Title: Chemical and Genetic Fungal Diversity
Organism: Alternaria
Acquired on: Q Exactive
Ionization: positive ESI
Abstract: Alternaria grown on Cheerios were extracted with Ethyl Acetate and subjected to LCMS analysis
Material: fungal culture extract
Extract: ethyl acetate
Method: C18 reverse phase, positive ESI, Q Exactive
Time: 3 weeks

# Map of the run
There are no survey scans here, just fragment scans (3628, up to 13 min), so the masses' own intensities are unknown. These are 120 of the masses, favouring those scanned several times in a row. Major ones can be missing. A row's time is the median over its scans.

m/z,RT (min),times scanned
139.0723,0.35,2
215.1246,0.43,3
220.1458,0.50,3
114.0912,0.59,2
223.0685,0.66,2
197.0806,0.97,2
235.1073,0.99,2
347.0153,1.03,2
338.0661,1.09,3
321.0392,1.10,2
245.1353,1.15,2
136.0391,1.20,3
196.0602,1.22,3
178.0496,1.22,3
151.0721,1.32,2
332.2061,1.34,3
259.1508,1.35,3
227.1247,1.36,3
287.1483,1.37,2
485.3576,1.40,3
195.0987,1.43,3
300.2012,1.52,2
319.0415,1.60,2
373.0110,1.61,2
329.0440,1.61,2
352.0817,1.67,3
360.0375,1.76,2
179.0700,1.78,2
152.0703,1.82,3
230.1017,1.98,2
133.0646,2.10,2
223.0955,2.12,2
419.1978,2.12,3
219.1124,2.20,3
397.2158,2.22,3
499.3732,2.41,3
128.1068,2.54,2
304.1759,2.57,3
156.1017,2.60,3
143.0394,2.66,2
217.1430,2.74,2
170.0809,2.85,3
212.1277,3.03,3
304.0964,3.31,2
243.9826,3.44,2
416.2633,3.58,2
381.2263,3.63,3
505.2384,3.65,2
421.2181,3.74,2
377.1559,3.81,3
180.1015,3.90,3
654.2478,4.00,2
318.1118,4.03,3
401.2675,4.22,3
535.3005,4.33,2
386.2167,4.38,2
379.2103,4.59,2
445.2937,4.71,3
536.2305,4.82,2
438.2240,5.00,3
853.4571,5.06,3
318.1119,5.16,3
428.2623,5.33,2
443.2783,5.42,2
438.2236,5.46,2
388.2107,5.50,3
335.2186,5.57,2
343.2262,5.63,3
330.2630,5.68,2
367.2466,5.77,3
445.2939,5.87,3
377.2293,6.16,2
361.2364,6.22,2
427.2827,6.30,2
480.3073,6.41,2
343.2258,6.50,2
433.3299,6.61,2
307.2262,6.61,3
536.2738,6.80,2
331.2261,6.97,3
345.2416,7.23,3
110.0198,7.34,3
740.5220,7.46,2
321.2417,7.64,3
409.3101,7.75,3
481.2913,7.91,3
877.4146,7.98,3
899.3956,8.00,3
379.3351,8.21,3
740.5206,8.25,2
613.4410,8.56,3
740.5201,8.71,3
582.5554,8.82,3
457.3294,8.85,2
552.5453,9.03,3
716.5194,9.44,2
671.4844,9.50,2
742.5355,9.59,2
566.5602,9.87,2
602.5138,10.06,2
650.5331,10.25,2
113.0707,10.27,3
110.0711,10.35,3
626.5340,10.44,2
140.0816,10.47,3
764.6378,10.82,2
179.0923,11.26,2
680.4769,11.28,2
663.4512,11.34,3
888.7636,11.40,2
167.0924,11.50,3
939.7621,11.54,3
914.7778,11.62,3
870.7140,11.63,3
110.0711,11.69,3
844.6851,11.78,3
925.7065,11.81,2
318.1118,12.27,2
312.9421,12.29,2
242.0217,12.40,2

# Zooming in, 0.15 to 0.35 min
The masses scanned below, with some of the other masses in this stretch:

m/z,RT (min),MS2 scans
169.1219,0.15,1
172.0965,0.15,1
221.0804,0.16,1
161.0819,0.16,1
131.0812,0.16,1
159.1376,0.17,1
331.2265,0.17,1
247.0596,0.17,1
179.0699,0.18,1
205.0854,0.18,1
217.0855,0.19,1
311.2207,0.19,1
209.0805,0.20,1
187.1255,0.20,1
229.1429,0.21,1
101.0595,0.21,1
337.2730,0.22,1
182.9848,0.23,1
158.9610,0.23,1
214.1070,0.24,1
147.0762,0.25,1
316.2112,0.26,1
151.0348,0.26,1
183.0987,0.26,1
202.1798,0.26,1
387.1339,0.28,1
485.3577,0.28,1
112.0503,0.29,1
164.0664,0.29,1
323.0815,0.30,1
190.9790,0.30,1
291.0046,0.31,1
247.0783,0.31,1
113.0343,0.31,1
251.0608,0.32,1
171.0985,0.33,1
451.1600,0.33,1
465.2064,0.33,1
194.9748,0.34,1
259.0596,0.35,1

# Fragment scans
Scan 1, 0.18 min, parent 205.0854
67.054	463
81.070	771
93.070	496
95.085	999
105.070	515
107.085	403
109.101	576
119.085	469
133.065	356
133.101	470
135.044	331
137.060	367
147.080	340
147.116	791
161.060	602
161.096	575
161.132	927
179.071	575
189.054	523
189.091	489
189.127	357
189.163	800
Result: Neutral losses: CO2 to 161.096, C3H2O3 to 119.085. Low-mass fragments fit 137.060 C8H9O2+, 133.101 C10H13+, 119.085 C9H11+, 109.101 C8H13+, 107.085 C8H11+, 105.070 C8H9+, 95.085 C7H11+, 93.070 C7H9+, 81.070 C6H9+, 67.054 C5H7+.

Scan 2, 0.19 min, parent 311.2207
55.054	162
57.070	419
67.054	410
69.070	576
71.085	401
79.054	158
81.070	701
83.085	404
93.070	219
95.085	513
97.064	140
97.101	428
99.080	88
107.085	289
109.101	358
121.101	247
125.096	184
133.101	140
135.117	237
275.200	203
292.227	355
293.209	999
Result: The ion is C18H31O4+.
Peak assignments: m/z 275.200 C18H27O2+ (2 H2O lost); m/z 135.117 C10H15+; m/z 133.101 C10H13+; m/z 125.096 C8H13O+; m/z 109.101 C8H13+; m/z 107.085 C8H11+; m/z 99.080 C6H11O+; m/z 97.101 C7H13+; m/z 97.064 C6H9O+; m/z 95.085 C7H11+; m/z 93.070 C7H9+; m/z 83.085 C6H11+; m/z 81.070 C6H9+; m/z 79.054 C6H7+; m/z 71.085 C5H11+; m/z 69.070 C5H9+; m/z 67.054 C5H7+; m/z 57.070 C4H9+; m/z 55.054 C4H7+

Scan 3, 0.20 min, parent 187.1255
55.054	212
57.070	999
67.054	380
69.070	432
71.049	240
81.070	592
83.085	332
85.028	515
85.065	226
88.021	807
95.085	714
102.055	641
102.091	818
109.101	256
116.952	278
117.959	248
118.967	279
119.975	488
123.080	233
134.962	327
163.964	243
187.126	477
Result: Likely inorganic or metal-containing ion. This scan alone may not settle the call.

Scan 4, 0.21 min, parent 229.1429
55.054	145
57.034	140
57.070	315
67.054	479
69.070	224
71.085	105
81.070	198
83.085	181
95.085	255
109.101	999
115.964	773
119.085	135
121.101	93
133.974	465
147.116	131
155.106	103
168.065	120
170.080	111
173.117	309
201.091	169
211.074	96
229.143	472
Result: Ion C12H21O4+, likely [M+H]+ of C12H20O4; structure open.
Peak assignments: m/z 229.143 precursor; m/z 173.117 C9H17O3+ (C3H4O lost); m/z 155.106 C9H15O2+ (C3H6O2 lost); m/z 147.116 C11H15+; m/z 119.085 C9H11+; m/z 109.101 C8H13+; m/z 95.085 C7H11+; m/z 83.085 C6H11+; m/z 81.070 C6H9+; m/z 71.085 C5H11+; m/z 69.070 C5H9+; m/z 67.054 C5H7+; m/z 57.070 C4H9+; m/z 57.034 C3H5O+; m/z 55.054 C4H7+

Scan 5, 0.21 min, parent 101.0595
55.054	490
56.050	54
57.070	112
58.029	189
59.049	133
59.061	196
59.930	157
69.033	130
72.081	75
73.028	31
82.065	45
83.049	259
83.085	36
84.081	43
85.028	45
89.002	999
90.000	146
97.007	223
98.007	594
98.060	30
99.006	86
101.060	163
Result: Ion C5H9O2+, likely [M+H]+ of C5H8O2; structure open.

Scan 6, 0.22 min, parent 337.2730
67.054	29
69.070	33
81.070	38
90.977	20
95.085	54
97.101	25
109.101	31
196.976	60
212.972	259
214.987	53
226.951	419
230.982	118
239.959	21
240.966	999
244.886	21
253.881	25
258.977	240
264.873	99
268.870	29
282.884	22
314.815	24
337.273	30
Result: The ion is C21H37O3+. This scan alone may not settle the call. Much of the strong signal is not assigned to this ion.

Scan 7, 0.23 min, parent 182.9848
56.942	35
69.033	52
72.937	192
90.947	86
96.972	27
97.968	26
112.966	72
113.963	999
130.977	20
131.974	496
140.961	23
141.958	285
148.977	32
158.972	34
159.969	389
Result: Likely inorganic or metal-containing ion.

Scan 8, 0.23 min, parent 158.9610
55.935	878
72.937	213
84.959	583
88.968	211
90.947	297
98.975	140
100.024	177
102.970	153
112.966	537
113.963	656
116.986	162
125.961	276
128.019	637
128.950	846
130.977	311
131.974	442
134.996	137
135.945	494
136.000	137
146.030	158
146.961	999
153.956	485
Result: Likely inorganic or metal-containing ion.

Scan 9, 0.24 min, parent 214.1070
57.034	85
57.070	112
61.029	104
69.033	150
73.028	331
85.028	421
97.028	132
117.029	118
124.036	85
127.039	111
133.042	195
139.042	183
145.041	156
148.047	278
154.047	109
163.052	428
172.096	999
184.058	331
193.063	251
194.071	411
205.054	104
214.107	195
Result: The ion is C10H16NO4+.

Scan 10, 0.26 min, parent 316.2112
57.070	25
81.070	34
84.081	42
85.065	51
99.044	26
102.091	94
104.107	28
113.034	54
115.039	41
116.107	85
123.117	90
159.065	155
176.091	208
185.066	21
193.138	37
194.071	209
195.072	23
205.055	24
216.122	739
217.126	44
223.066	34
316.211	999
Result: [M+H]+ of C16H29NO5; best candidate, uncertain: COC(=O)CCC(=O)OCCN1C(C)(C)CC(O)CC1(C)C.
Ranked candidates for C16H29NO5 [M+H]+: COC(=O)CCC(=O)OCCN1C(C)(C)CC(O)CC1(C)C 62%; C=C(CC(=O)OC)OOCCN1C(C)(C)CC(O)CC1(C)C 6%; COC(=O)CCC(=O)OCCN1C(C)(C)CCC(O)C1(C)C 3%; not listed 29%
Peak assignments: m/z 316.211 precursor; m/z 216.122 C10H18NO4+; m/z 176.091 C7H14NO4+; m/z 159.065 C7H11O4+; m/z 123.117 C9H15+; m/z 116.107 C6H14NO+; m/z 115.039 C5H7O3+; m/z 102.091 C5H12NO+; m/z 85.065 C5H9O+; m/z 84.081 C5H10N+; m/z 81.070 C6H9+

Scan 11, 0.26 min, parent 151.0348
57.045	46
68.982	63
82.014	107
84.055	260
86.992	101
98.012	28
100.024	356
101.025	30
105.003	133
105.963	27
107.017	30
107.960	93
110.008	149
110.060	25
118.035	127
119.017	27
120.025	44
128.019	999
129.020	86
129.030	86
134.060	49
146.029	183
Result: Likely magnesium adduct ion: MgC5H7N2O2+. This scan alone may not settle the call.

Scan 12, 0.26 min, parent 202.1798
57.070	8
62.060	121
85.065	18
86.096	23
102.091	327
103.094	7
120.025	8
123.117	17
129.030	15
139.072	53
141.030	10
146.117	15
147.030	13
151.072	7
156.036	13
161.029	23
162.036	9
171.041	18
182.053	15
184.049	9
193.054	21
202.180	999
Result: [M+H]+ of C11H23NO2; a weak lead is 4-Hydroxy-1-(2-hydroxyethyl)-2,2,6,6-tetramethylpiperidine, CC1(C)CC(O)CC(C)(C)N1CCO or something close to it. This scan alone may not settle the call.
Ranked candidates for C11H23NO2 [M+H]+: 4-Hydroxy-1-(2-hydroxyethyl)-2,2,6,6-tetramethylpiperidine, CC1(C)CC(O)CC(C)(C)N1CCO 39%; not listed 61%
Peak assignments: m/z 202.180 precursor; m/z 146.117 C7H16NO2+ (C4H8 lost); m/z 123.117 C9H15+; m/z 102.091 C5H12NO+; m/z 86.096 C5H12N+; m/z 85.065 C5H9O+; m/z 62.060 C2H8NO+

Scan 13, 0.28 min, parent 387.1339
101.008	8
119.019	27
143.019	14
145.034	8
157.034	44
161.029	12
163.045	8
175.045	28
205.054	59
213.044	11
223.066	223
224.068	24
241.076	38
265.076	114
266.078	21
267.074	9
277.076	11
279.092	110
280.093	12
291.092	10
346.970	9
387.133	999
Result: Neutral losses: C6H10O4 to 241.076. Formula candidates: C18H24N2NaO4S+, score 0.10.

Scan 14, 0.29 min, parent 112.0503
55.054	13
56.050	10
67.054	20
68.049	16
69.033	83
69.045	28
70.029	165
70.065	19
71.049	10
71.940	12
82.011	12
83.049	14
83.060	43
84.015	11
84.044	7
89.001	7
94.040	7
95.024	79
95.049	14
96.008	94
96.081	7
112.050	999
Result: Ion C4H6N3O+, likely [M+H]+ of C4H5N3O; structure open.
Ranked candidates for C4H5N3O [M+H]+: Isocytosine, Nc1nc(=O)cc[nH]1 35%; Cytosine, N=c1ccnc(O)[nH]1 13%; 1,3-dihydro-1,3,5-triazepin-2-one, O=C1NC=CN=CN1 7%; not listed 45%
Peak assignments: m/z 112.050 precursor; m/z 95.024 C4H3N2O+ (NH3 lost); m/z 94.040 C4H4N3+ (H2O lost); m/z 70.029 C3H4NO+ (CH2N2 lost); m/z 69.045 C3H5N2+ (HNCO lost); m/z 56.050 C3H6N+ (CN2O lost)

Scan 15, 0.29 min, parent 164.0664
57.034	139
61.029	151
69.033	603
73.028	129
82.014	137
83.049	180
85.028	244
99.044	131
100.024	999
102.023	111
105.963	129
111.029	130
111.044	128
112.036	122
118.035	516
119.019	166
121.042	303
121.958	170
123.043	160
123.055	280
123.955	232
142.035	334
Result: Low-mass fragments fit 111.044 C6H7O2+, 99.044 C5H7O2+, 85.028 C4H5O2+, 83.049 C5H7O+, 73.028 C3H5O2+, 69.033 C4H5O+, 61.029 C2H5O2+, 57.034 C3H5O+.

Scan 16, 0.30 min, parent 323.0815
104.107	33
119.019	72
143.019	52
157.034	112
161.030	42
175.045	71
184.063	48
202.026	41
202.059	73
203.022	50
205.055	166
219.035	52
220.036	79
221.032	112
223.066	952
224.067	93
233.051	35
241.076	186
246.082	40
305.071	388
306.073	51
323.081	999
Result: Neutral losses: H2O to 305.071. Formula candidates: C16H16N2NaO2S+, score 0.15.

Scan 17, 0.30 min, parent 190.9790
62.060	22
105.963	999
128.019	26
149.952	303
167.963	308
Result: Likely inorganic or metal-containing ion.

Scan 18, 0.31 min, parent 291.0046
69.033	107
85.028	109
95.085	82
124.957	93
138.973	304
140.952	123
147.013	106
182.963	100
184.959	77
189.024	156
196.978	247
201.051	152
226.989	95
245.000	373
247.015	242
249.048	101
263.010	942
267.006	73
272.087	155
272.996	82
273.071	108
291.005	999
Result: Neutral losses: CO to 263.010, CO2 to 247.015, CH2O2 to 245.000, CH2O2 + H2O to 226.989. Low-mass fragments fit 85.028 C4H5O2+, 69.033 C4H5O+.

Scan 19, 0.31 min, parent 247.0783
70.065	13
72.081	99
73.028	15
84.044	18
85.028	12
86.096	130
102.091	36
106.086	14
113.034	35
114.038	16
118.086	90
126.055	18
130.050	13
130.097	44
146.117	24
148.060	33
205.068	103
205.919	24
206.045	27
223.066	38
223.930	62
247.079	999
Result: Neutral losses: C2H2O to 205.068. Low-mass fragments fit 130.050 C5H8NO3+, 126.055 C6H8NO2+, 113.034 C4H5N2O2+, 85.028 C4H5O2+, 84.044 C4H6NO+, 73.028 C3H5O2+, 72.081 C4H10N+, 70.065 C4H8N+.

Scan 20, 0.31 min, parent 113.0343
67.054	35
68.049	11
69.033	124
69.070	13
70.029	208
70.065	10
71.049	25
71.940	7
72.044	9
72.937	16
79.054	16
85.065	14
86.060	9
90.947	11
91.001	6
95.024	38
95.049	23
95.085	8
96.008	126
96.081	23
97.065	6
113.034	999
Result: Likely Uracil, O=c1cc[nH]c(=O)[nH]1 (C4H4N2O2, [M+H]+).
Ranked candidates for C4H4N2O2 [M+H]+: Uracil, O=c1cc[nH]c(=O)[nH]1 78%; not listed 22%
Peak assignments: m/z 113.034 precursor; m/z 96.008 C4H2NO2+ (NH3 lost); m/z 95.024 C4H3N2O+ (H2O lost); m/z 70.029 C3H4NO+ (HNCO lost)

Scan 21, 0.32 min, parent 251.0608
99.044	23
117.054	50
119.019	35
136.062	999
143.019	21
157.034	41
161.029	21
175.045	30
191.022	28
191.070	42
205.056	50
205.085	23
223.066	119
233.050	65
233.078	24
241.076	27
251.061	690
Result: Neutral losses: CO to 223.066.

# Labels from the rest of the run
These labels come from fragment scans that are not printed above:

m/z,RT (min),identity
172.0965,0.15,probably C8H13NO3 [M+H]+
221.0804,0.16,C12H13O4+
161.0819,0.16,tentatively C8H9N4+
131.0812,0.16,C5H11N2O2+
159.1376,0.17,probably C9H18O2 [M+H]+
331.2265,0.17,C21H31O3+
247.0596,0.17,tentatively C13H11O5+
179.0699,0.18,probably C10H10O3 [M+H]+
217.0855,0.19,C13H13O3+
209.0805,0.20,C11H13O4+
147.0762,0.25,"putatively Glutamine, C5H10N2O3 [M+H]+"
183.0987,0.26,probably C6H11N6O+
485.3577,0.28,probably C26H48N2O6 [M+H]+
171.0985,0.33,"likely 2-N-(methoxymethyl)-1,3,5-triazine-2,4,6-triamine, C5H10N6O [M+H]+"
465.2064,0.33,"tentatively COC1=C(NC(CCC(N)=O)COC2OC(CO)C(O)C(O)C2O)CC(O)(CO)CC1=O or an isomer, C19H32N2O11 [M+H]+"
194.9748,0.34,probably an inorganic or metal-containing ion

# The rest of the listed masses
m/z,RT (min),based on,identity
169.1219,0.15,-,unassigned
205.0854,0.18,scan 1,unassigned
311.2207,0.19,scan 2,C18H31O4+
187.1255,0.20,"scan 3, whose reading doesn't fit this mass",unassigned
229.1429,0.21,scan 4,probably C12H20O4 [M+H]+
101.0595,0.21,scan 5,probably C5H8O2 [M+H]+
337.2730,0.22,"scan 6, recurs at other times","probably C21H37O3+ (the spectrum may be mixed) (perhaps background, or a peak's tail)"
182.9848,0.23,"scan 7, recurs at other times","probably an inorganic or metal-containing ion (perhaps background, or a peak's tail)"
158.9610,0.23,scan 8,probably an inorganic or metal-containing ion
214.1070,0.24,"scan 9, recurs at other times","probably C10H16NO4+ (perhaps background, or a peak's tail)"
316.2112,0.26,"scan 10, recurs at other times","tentatively COC(=O)CCC(=O)OCCN1C(C)(C)CC(O)CC1(C)C, C16H29NO5 [M+H]+, usually a lab contaminant (perhaps background, or a peak's tail)"
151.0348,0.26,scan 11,probably a magnesium adduct ion
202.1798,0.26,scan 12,"tentatively 4-Hydroxy-1-(2-hydroxyethyl)-2,2,6,6-tetramethylpiperidine or an isomer, C11H23NO2 [M+H]+, usually a lab contaminant"
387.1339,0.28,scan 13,unassigned
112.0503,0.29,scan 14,probably C4H5N3O [M+H]+
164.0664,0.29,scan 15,unassigned
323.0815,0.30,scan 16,unassigned
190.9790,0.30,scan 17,probably an inorganic or metal-containing ion
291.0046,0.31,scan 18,unassigned
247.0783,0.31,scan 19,unassigned
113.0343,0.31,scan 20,"likely Uracil, C4H4N2O2 [M+H]+"
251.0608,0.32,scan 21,unassigned
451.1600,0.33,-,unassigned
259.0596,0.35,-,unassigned